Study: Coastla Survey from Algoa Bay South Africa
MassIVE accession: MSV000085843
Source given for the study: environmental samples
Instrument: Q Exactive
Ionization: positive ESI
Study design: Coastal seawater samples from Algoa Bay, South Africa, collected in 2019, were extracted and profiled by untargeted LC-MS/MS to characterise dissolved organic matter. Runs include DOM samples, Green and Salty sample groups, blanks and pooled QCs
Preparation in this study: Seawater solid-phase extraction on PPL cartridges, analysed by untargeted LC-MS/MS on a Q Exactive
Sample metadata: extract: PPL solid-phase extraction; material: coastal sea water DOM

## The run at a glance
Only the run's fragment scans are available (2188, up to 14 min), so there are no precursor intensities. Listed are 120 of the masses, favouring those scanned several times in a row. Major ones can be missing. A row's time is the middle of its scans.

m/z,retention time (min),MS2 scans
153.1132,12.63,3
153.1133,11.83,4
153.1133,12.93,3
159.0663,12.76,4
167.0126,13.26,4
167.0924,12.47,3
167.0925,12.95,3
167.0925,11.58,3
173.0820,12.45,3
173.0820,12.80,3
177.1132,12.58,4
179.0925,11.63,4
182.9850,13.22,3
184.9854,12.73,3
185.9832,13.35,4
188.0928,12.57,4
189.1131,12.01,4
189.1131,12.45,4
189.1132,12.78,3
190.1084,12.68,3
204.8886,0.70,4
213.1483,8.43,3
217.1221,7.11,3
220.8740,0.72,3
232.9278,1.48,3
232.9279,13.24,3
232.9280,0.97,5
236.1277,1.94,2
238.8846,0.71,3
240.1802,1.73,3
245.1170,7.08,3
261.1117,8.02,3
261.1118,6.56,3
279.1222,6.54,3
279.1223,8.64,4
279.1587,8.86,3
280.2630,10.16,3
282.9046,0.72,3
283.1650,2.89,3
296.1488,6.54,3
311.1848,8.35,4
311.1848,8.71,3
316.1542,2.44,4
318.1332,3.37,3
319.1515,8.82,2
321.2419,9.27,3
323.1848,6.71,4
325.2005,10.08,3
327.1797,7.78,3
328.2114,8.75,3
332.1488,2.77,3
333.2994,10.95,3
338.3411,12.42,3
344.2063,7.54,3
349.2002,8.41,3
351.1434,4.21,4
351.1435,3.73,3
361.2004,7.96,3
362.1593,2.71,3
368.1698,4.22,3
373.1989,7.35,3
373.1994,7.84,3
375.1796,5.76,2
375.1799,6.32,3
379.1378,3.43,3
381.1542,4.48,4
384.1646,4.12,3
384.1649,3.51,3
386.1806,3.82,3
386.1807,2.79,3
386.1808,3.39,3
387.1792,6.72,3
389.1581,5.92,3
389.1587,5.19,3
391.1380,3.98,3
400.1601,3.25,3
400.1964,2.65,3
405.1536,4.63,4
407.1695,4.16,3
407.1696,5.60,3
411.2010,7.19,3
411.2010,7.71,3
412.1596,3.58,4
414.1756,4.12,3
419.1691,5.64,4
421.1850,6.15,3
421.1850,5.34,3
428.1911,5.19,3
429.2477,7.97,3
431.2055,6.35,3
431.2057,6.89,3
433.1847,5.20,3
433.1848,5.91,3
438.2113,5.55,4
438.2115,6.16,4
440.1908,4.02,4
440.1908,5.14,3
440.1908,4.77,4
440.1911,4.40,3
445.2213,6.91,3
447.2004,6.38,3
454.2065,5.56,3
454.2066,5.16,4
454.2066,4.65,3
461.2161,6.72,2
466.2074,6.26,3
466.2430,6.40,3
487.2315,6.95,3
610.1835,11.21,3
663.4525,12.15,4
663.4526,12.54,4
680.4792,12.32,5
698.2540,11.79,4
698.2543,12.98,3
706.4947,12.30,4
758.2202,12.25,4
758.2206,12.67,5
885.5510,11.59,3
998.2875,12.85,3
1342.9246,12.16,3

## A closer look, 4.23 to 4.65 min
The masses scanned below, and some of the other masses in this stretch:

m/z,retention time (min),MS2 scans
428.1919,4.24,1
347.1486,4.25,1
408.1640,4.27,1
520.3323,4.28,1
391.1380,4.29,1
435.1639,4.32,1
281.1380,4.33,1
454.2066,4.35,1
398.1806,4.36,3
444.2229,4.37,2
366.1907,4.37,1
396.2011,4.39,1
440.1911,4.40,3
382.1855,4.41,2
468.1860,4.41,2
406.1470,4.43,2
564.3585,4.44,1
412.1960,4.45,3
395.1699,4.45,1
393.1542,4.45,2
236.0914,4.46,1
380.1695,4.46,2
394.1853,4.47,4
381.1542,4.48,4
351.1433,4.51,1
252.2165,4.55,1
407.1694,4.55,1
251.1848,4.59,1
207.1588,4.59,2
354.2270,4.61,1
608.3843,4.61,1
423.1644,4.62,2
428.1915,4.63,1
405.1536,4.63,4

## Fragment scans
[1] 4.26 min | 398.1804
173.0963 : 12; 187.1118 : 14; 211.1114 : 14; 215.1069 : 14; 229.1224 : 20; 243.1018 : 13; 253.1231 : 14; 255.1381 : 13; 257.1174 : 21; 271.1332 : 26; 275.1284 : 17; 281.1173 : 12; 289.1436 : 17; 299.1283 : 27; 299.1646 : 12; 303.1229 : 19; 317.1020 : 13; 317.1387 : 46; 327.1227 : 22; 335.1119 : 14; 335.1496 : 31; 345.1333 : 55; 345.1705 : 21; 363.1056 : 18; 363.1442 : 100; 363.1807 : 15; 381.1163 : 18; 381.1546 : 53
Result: Ion C19H28NO8+, likely [M+NH4]+ of C19H24O8; structure open. (p = 0.98).
Annotated peaks: 173.0963: C12H13O+; 187.1118: C13H15O+; 211.1114: C15H15O+; 215.1069: C14H15O2+; 229.1224: C15H17O2+; 253.1231: C17H17O2+; 255.1381: C17H19O2+; 257.1174: C16H17O3+; 271.1332: C17H19O3+; 275.1284: C16H19O4+; 281.1173: C18H17O3+; 289.1436: C17H21O4+; 299.1283: C18H19O4+; 303.1229: C17H19O5+; 317.1020: C17H17O6+; 317.1387: C18H21O5+; 327.1227: C19H19O5+; 335.1496: C18H23O6+; 345.1333: C19H21O6+; 363.1442: C19H23O7+; 381.1546: C19H25O8+

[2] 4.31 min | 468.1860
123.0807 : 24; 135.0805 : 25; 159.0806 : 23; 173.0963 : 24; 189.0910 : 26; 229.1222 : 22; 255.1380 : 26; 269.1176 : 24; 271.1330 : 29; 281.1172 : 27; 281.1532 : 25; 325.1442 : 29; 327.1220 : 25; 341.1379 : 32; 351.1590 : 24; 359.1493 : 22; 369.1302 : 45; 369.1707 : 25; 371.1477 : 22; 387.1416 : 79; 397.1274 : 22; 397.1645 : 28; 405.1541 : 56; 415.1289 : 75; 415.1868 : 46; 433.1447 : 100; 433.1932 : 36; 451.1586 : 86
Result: Ion C22H30NO10+, likely [M+NH4]+ of C22H26O10; structure open.

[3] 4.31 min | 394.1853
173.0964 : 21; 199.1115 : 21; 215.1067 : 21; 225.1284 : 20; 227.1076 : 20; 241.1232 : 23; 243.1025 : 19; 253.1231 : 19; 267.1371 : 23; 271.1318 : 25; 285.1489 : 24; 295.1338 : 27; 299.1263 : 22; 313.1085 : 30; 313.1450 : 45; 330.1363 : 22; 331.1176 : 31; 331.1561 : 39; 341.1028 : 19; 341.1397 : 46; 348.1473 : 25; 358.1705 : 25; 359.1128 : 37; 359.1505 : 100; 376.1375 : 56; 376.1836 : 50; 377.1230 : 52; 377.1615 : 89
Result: Ion C20H28NO7+, likely [M+NH4]+ of C20H24O7; structure open. (p = 0.94).
Chance of each structure for C20H24O7 [M+NH4]+: Ailanthone, C=C1C(O)C2(O)OCC34C(CC5C(C)=CC(=O)C(O)C5(C)C23)OC(=O)CC14 19%; something else 81%
Annotated peaks: 173.0964: C12H13O+; 199.1115: C14H15O+; 215.1067: C14H15O2+; 225.1284: C16H17O+; 227.1076: C15H15O2+; 241.1232: C16H17O2+; 243.1025: C15H15O3+; 253.1231: C17H17O2+; 285.1489: C18H21O3+; 295.1338: C19H19O3+; 313.1085: C18H17O5+; 331.1176: C18H19O6+; 341.1397: C20H21O5+; 359.1505: C20H23O6+

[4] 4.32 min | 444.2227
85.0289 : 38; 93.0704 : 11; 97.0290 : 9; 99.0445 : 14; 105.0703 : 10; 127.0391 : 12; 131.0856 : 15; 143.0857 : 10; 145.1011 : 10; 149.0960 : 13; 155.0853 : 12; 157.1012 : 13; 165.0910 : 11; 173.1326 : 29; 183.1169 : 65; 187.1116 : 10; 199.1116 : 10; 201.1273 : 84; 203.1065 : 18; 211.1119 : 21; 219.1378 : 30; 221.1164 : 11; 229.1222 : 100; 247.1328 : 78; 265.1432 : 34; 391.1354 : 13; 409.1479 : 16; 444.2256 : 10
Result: Ion C21H34NO9+, likely [M+NH4]+ of C21H30O9; structure open. (p = 1.00).
Annotated peaks: 85.0289: C4H5O2+; 93.0704: C7H9+; 97.0290: C5H5O2+; 99.0445: C5H7O2+; 105.0703: C8H9+; 127.0391: C6H7O3+; 131.0856: C10H11+; 143.0857: C11H11+; 149.0960: C10H13O+; 155.0853: C12H11+; 157.1012: C12H13+; 165.0910: C10H13O2+; 173.1326: C13H17+; 183.1169: C14H15+; 187.1116: C13H15O+; 199.1116: C14H15O+; 201.1273: C14H17O+; 203.1065: C13H15O2+; 211.1119: C15H15O+; 219.1378: C14H19O2+; 229.1222: C15H17O2+; 247.1328: C15H19O3+; 265.1432: C15H21O4+; 444.2256: C21H34NO9+ precursor

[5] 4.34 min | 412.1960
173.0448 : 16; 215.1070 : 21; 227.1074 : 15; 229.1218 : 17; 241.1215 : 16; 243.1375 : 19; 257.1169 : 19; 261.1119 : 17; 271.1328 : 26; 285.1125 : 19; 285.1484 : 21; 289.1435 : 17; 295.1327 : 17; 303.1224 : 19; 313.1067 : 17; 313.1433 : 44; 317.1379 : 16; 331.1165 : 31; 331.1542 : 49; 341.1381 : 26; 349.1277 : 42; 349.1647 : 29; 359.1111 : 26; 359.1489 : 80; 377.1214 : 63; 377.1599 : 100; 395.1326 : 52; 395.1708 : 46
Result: Ion C20H30NO8+, likely [M+NH4]+ of C20H26O8; structure open. (p = 0.98).
Annotated peaks: 173.0448: C7H9O5+; 215.1070: C14H15O2+; 229.1218: C15H17O2+; 243.1375: C16H19O2+; 261.1119: C15H17O4+; 271.1328: C17H19O3+; 285.1125: C17H17O4+; 285.1484: C18H21O3+; 289.1435: C17H21O4+; 295.1327: C19H19O3+; 303.1224: C17H19O5+; 313.1067: C18H17O5+; 313.1433: C19H21O4+; 317.1379: C18H21O5+; 331.1542: C19H23O5+; 341.1381: C20H21O5+; 349.1277: C18H21O7+; 349.1647: C19H25O6+; 359.1489: C20H23O6+; 377.1599: C20H25O7+; 395.1708: C20H27O8+

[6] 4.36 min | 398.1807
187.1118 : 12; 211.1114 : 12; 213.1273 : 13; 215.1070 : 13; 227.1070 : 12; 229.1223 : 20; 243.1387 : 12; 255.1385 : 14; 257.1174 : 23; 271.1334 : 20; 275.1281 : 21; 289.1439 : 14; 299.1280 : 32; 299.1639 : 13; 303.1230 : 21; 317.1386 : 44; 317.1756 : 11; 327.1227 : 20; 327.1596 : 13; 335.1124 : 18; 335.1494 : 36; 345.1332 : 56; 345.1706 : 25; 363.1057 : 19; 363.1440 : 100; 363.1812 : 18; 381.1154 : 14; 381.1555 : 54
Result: Ion C19H28NO8+, likely [M+NH4]+ of C19H24O8; structure open. (p = 0.98).
Annotated peaks: 187.1118: C13H15O+; 211.1114: C15H15O+; 213.1273: C15H17O+; 215.1070: C14H15O2+; 229.1223: C15H17O2+; 243.1387: C16H19O2+; 255.1385: C17H19O2+; 257.1174: C16H17O3+; 271.1334: C17H19O3+; 275.1281: C16H19O4+; 289.1439: C17H21O4+; 299.1280: C18H19O4+; 303.1230: C17H19O5+; 317.1386: C18H21O5+; 327.1227: C19H19O5+; 335.1124: C17H19O7+; 335.1494: C18H23O6+; 345.1332: C19H21O6+; 363.1440: C19H23O7+; 381.1555: C19H25O8+

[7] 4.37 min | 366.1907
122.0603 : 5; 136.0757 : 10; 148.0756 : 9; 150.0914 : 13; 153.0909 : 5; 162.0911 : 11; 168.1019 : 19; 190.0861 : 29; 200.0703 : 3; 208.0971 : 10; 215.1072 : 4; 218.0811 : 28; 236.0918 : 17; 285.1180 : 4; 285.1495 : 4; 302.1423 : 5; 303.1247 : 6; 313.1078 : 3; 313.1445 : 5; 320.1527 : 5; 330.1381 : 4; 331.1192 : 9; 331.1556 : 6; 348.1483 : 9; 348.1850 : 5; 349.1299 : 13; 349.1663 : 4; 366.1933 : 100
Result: Ion formula C19H28NO6+; adduct and structure open. (p = 0.98).
Annotated peaks: 150.0914: C9H12NO+; 153.0909: C9H13O2+; 162.0911: C10H12NO+; 168.1019: C9H14NO2+; 190.0861: C11H12NO2+; 200.0703: C12H10NO2+; 208.0971: C11H14NO3+; 215.1072: C14H15O2+; 218.0811: C12H12NO3+; 236.0918: C12H14NO4+; 285.1495: C18H21O3+; 313.1445: C19H21O4+; 366.1933: C19H28NO6+ precursor

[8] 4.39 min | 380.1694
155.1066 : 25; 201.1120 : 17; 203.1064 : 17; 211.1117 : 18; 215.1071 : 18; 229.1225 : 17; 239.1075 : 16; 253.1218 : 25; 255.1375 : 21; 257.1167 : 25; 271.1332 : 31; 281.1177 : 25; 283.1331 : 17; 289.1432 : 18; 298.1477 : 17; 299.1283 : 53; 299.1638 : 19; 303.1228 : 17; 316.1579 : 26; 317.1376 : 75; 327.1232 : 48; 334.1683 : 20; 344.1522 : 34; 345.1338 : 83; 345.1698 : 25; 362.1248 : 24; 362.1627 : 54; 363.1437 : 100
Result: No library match. No formula scored well. Mass differences fit NH3 to 363.1437, H2O + NH3 to 345.1338. By mass alone: 155.1066 C9H15O2+.

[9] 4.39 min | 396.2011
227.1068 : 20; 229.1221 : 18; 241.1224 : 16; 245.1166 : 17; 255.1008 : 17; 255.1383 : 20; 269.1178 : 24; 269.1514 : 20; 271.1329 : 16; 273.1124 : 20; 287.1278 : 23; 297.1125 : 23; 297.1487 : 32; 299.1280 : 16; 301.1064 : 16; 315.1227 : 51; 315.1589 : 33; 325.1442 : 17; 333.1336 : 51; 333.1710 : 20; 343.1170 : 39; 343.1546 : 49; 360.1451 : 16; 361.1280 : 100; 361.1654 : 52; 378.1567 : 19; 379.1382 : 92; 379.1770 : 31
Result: Ion C20H30NO7+, likely [M+NH4]+ of C20H26O7; structure open. (p = 0.96).
Annotated peaks: 229.1221: C15H17O2+; 255.1383: C17H19O2+; 269.1178: C17H17O3+; 271.1329: C17H19O3+; 287.1278: C17H19O4+; 297.1125: C18H17O4+; 297.1487: C19H21O3+; 299.1280: C18H19O4+; 315.1227: C18H19O5+; 315.1589: C19H23O4+; 325.1442: C20H21O4+; 333.1336: C18H21O6+; 333.1710: C19H25O5+; 343.1546: C20H23O5+; 361.1654: C20H25O6+

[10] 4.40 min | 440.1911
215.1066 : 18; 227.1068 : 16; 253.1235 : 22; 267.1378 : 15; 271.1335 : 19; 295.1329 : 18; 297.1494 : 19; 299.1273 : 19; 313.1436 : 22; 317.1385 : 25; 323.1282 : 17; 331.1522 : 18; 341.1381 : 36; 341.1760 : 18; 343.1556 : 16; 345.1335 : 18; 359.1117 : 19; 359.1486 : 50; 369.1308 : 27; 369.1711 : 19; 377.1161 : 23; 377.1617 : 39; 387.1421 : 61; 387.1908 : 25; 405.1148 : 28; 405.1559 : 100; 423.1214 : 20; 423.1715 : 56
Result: Ion C21H30NO9+, likely [M+NH4]+ of C21H26O9; structure open. (p = 0.92).
Annotated peaks: 215.1066: C14H15O2+; 227.1068: C15H15O2+; 267.1378: C18H19O2+; 271.1335: C17H19O3+; 295.1329: C19H19O3+; 297.1494: C19H21O3+; 299.1273: C18H19O4+; 313.1436: C19H21O4+; 317.1385: C18H21O5+; 323.1282: C20H19O4+; 341.1381: C20H21O5+; 343.1556: C20H23O5+; 345.1335: C19H21O6+; 359.1486: C20H23O6+; 405.1559: C21H25O8+

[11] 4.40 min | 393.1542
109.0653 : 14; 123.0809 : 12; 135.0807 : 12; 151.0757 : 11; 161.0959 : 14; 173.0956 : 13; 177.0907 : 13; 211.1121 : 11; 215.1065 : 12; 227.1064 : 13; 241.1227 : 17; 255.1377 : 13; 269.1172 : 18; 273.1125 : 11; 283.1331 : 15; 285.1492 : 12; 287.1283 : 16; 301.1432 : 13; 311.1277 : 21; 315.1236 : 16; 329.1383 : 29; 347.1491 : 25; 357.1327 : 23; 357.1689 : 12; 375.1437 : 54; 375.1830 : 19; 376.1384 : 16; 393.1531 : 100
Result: Ion formula C20H25O8+; adduct and structure open. (p = 1.00).
Annotated peaks: 109.0653: C7H9O+; 123.0809: C8H11O+; 151.0757: C9H11O2+; 161.0959: C11H13O+; 173.0956: C12H13O+; 177.0907: C11H13O2+; 211.1121: C15H15O+; 215.1065: C14H15O2+; 227.1064: C15H15O2+; 241.1227: C16H17O2+; 255.1377: C17H19O2+; 269.1172: C17H17O3+; 273.1125: C16H17O4+; 283.1331: C18H19O3+; 285.1492: C18H21O3+; 287.1283: C17H19O4+; 301.1432: C18H21O4+; 311.1277: C19H19O4+; 315.1236: C18H19O5+; 329.1383: C19H21O5+; 347.1491: C19H23O6+; 375.1437: C20H23O7+; 393.1531: C20H25O8+ precursor

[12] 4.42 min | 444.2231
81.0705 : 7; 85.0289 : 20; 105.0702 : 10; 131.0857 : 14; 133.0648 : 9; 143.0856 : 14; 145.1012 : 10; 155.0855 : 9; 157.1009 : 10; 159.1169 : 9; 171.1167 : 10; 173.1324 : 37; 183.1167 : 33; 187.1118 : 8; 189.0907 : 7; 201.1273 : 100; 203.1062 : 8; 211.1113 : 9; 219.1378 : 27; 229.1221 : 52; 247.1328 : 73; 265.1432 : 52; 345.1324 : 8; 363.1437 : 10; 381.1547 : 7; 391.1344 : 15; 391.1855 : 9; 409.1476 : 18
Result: Ion C21H34NO9+, likely [M+NH4]+ of C21H30O9; structure open. (p = 0.99).
Annotated peaks: 81.0705: C6H9+; 85.0289: C4H5O2+; 105.0702: C8H9+; 131.0857: C10H11+; 133.0648: C9H9O+; 143.0856: C11H11+; 155.0855: C12H11+; 157.1009: C12H13+; 159.1169: C12H15+; 171.1167: C13H15+; 173.1324: C13H17+; 183.1167: C14H15+; 187.1118: C13H15O+; 189.0907: C12H13O2+; 201.1273: C14H17O+; 203.1062: C13H15O2+; 211.1113: C15H15O+; 219.1378: C14H19O2+; 229.1221: C15H17O2+; 247.1328: C15H19O3+; 265.1432: C15H21O4+; 363.1437: C19H23O7+; 381.1547: C19H25O8+

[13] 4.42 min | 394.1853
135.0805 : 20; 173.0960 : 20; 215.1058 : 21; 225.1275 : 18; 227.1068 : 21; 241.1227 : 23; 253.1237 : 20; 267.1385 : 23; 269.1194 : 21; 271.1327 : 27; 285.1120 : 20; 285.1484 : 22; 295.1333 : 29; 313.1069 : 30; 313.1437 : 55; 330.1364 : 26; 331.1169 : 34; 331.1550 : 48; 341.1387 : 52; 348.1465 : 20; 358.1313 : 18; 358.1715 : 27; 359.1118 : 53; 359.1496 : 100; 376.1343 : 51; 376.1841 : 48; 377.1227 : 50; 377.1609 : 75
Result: Ion C20H28NO7+, likely [M+NH4]+ of C20H24O7; structure open. (p = 0.94).
Annotated peaks: 173.0960: C12H13O+; 225.1275: C16H17O+; 227.1068: C15H15O2+; 241.1227: C16H17O2+; 253.1237: C17H17O2+; 267.1385: C18H19O2+; 271.1327: C17H19O3+; 285.1120: C17H17O4+; 285.1484: C18H21O3+; 295.1333: C19H19O3+; 313.1069: C18H17O5+; 313.1437: C19H21O4+; 331.1550: C19H23O5+; 341.1387: C20H21O5+; 359.1496: C20H23O6+; 377.1609: C20H25O7+

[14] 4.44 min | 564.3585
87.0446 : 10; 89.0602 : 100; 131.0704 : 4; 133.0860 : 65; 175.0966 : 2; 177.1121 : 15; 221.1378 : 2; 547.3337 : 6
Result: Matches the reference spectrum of dodecaethylene glycol. Formula C24H50O13, ion [M+NH4]+, structure OCCOCCOCCOCCOCCOCCOCCOCCOCCOCCOCCOCCO.
Annotated peaks: 87.0446: C4H7O2+; 89.0602: C4H9O2+; 131.0704: C6H11O3+; 175.0966: C8H15O4+; 177.1121: C8H17O4+; 221.1378: C10H21O5+; 547.3337: C24H51O13+

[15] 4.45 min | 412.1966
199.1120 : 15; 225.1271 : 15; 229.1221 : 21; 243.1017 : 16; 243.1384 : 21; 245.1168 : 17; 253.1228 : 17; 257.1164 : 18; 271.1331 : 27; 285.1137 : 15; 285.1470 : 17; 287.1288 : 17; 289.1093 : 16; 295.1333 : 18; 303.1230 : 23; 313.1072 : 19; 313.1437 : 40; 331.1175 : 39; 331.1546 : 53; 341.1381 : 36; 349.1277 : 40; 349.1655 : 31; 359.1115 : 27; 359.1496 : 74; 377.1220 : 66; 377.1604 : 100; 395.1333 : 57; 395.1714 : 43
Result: Ion C20H30NO8+, likely [M+NH4]+ of C20H26O8; structure open. (p = 0.98).
Annotated peaks: 199.1120: C14H15O+; 225.1271: C16H17O+; 229.1221: C15H17O2+; 243.1384: C16H19O2+; 245.1168: C15H17O3+; 253.1228: C17H17O2+; 271.1331: C17H19O3+; 287.1288: C17H19O4+; 295.1333: C19H19O3+; 303.1230: C17H19O5+; 313.1072: C18H17O5+; 313.1437: C19H21O4+; 331.1175: C18H19O6+; 331.1546: C19H23O5+; 341.1381: C20H21O5+; 349.1277: C18H21O7+; 349.1655: C19H25O6+; 359.1496: C20H23O6+; 377.1604: C20H25O7+; 395.1714: C20H27O8+

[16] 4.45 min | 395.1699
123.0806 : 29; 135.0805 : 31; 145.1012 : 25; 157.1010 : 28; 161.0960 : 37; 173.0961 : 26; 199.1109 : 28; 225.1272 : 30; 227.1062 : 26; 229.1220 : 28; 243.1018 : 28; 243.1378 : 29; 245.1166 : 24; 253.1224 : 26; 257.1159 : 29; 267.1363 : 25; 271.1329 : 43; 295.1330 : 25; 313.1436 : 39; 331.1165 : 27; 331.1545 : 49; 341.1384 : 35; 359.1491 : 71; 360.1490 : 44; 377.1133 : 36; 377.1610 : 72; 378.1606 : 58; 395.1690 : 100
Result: Ion formula C20H27O8+; adduct and structure open. (p = 0.98).
Annotated peaks: 123.0806: C8H11O+; 157.1010: C12H13+; 161.0960: C11H13O+; 173.0961: C12H13O+; 225.1272: C16H17O+; 227.1062: C15H15O2+; 229.1220: C15H17O2+; 243.1018: C15H15O3+; 243.1378: C16H19O2+; 245.1166: C15H17O3+; 253.1224: C17H17O2+; 271.1329: C17H19O3+; 295.1330: C19H19O3+; 313.1436: C19H21O4+; 331.1545: C19H23O5+; 341.1384: C20H21O5+; 359.1491: C20H23O6+; 377.1610: C20H25O7+; 395.1690: C20H27O8+ precursor

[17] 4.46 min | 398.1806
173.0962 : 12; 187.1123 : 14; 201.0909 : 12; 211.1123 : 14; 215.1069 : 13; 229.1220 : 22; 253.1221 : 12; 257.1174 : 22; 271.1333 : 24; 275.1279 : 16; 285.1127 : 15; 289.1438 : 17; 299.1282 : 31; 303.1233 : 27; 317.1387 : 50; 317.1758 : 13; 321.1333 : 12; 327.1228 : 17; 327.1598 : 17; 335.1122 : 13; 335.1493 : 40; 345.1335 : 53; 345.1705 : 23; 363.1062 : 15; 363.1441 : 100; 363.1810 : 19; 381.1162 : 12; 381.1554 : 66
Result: Ion C19H28NO8+, likely [M+NH4]+ of C19H24O8; structure open. (p = 0.98).
Annotated peaks: 173.0962: C12H13O+; 187.1123: C13H15O+; 201.0909: C13H13O2+; 211.1123: C15H15O+; 215.1069: C14H15O2+; 229.1220: C15H17O2+; 253.1221: C17H17O2+; 257.1174: C16H17O3+; 271.1333: C17H19O3+; 275.1279: C16H19O4+; 285.1127: C17H17O4+; 289.1438: C17H21O4+; 299.1282: C18H19O4+; 303.1233: C17H19O5+; 317.1387: C18H21O5+; 321.1333: C17H21O6+; 327.1228: C19H19O5+; 335.1122: C17H19O7+; 335.1493: C18H23O6+; 345.1335: C19H21O6+; 363.1441: C19H23O7+; 381.1554: C19H25O8+

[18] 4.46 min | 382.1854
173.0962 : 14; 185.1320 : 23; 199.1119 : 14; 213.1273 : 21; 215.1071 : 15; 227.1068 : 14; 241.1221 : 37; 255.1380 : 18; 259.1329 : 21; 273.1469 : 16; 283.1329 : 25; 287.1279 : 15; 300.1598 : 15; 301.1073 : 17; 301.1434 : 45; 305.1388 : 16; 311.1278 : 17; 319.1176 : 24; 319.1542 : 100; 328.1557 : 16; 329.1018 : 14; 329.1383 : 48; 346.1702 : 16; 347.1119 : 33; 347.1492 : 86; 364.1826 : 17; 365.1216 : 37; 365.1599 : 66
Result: Ion C19H28NO7+, likely [M+NH4]+ of C19H24O7; structure open. (p = 0.95).
Annotated peaks: 173.0962: C12H13O+; 185.1320: C14H17+; 199.1119: C14H15O+; 213.1273: C15H17O+; 215.1071: C14H15O2+; 241.1221: C16H17O2+; 255.1380: C17H19O2+; 259.1329: C16H19O3+; 283.1329: C18H19O3+; 287.1279: C17H19O4+; 300.1598: C18H22NO3+; 301.1073: C17H17O5+; 301.1434: C18H21O4+; 305.1388: C17H21O5+; 311.1278: C19H19O4+; 319.1176: C17H19O6+; 319.1542: C18H23O5+; 328.1557: C19H22NO4+; 329.1383: C19H21O5+; 347.1492: C19H23O6+; 365.1599: C19H25O7+

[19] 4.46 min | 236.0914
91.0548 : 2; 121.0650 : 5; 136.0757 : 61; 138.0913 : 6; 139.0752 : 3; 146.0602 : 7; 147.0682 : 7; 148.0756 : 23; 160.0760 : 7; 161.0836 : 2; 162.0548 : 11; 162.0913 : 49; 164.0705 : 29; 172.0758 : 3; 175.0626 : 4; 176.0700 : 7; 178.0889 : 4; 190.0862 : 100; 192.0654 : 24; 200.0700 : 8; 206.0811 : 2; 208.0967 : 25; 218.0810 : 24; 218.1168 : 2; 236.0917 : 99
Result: Ion formula C12H14NO4+; adduct and structure open. (p = 0.99).
Annotated peaks: 121.0650: C8H9O+; 136.0757: C8H10NO+; 138.0913: C8H12NO+; 146.0602: C9H8NO+; 148.0756: C9H10NO+; 160.0760: C10H10NO+; 162.0548: C9H8NO2+; 162.0913: C10H12NO+; 164.0705: C9H10NO2+; 176.0700: C10H10NO2+; 190.0862: C11H12NO2+; 192.0654: C10H10NO3+; 200.0700: C12H10NO2+; 208.0967: C11H14NO3+; 218.0810: C12H12NO3+; 236.0917: C12H14NO4+ precursor

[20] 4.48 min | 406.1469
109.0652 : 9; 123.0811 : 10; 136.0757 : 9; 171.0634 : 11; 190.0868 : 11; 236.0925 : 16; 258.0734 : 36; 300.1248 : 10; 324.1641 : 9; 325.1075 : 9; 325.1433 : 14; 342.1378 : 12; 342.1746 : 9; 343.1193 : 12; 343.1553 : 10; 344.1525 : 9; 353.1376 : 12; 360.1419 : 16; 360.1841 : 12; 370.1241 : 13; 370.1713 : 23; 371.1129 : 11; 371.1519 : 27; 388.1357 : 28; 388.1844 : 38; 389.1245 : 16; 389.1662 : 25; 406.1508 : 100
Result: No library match. No formula scored well. Mass differences fit HCl to 370.1713, CH2O2 to 360.1419. By mass alone: 136.0757 C8H10NO+, 123.0811 C8H11O+, 109.0652 C7H9O+.

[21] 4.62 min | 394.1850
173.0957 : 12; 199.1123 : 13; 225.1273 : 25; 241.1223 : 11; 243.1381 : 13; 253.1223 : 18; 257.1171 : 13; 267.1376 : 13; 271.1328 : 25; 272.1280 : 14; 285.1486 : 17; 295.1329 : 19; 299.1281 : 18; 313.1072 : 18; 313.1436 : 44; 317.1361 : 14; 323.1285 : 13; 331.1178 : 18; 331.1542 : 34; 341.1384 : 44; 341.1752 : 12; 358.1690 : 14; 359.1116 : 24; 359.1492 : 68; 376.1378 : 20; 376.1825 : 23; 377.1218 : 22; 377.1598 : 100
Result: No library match. Formula candidates: C20H28NO7+, score 0.88. If right, neutral C20H24O7, [M+NH4]+. Assuming C20H28NO7+: fragment formulas: 377.1598 C20H25O7+, 359.1492 C20H23O6+, 341.1384 C20H21O5+, 331.1542 C19H23O5+, 331.1178 C18H19O6+, 323.1285 C20H19O4+, 313.1436 C19H21O4+, 313.1072 C18H17O5+, 299.1281 C18H19O4+, 295.1329 C19H19O3+, 285.1486 C18H21O3+, 272.1280 C16H18NO3+, 271.1328 C17H19O3+, 267.1376 C18H19O2+, 257.1171 C16H17O3+, 253.1223 C17H17O2+, 243.1381 C16H19O2+, 241.1223 C16H17O2+, 225.1273 C16H17O+, 199.1123 C14H15O+, 173.0957 C12H13O+. Mass differences fit NH3 to 377.1598, H2O + NH3 to 359.1492.

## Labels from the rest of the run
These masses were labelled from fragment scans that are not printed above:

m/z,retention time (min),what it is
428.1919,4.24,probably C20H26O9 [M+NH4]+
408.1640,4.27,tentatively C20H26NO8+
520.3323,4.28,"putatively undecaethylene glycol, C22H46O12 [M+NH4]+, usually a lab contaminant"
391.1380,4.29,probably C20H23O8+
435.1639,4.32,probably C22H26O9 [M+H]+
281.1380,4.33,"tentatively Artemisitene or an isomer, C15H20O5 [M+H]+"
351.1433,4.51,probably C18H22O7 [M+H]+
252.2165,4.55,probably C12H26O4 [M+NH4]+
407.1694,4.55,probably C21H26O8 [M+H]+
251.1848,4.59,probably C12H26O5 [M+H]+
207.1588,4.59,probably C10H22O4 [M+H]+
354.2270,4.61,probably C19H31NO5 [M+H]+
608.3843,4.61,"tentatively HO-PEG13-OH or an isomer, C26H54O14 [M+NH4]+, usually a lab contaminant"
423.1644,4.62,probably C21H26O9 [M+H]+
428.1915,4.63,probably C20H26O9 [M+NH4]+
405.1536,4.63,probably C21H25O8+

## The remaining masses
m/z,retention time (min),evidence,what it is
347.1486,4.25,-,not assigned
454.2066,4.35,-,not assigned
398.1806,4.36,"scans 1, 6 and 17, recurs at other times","probably C19H24O8 [M+NH4]+ (perhaps background, or a peak's tail)"
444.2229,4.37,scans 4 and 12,probably C21H30O9 [M+NH4]+
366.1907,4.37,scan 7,C19H28NO6+
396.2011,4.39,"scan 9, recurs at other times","probably C20H26O7 [M+NH4]+ (perhaps background, or a peak's tail)"
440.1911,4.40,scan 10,probably C21H26O9 [M+NH4]+
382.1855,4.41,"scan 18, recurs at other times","probably C19H24O7 [M+NH4]+ (perhaps background, or a peak's tail)"
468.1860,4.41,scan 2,probably C22H26O10 [M+NH4]+
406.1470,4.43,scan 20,not assigned
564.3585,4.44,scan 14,"putatively dodecaethylene glycol, C24H50O13 [M+NH4]+, usually a lab contaminant"
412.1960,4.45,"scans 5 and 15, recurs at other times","probably C20H26O8 [M+NH4]+ (perhaps background, or a peak's tail)"
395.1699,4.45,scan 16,C20H27O8+
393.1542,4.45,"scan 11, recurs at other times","C20H25O8+ (perhaps background, or a peak's tail)"
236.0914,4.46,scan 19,C12H14NO4+
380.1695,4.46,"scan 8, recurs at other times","not assigned (perhaps background, or a peak's tail)"
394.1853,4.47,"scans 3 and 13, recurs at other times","probably C20H24O7 [M+NH4]+ (perhaps background, or a peak's tail)"
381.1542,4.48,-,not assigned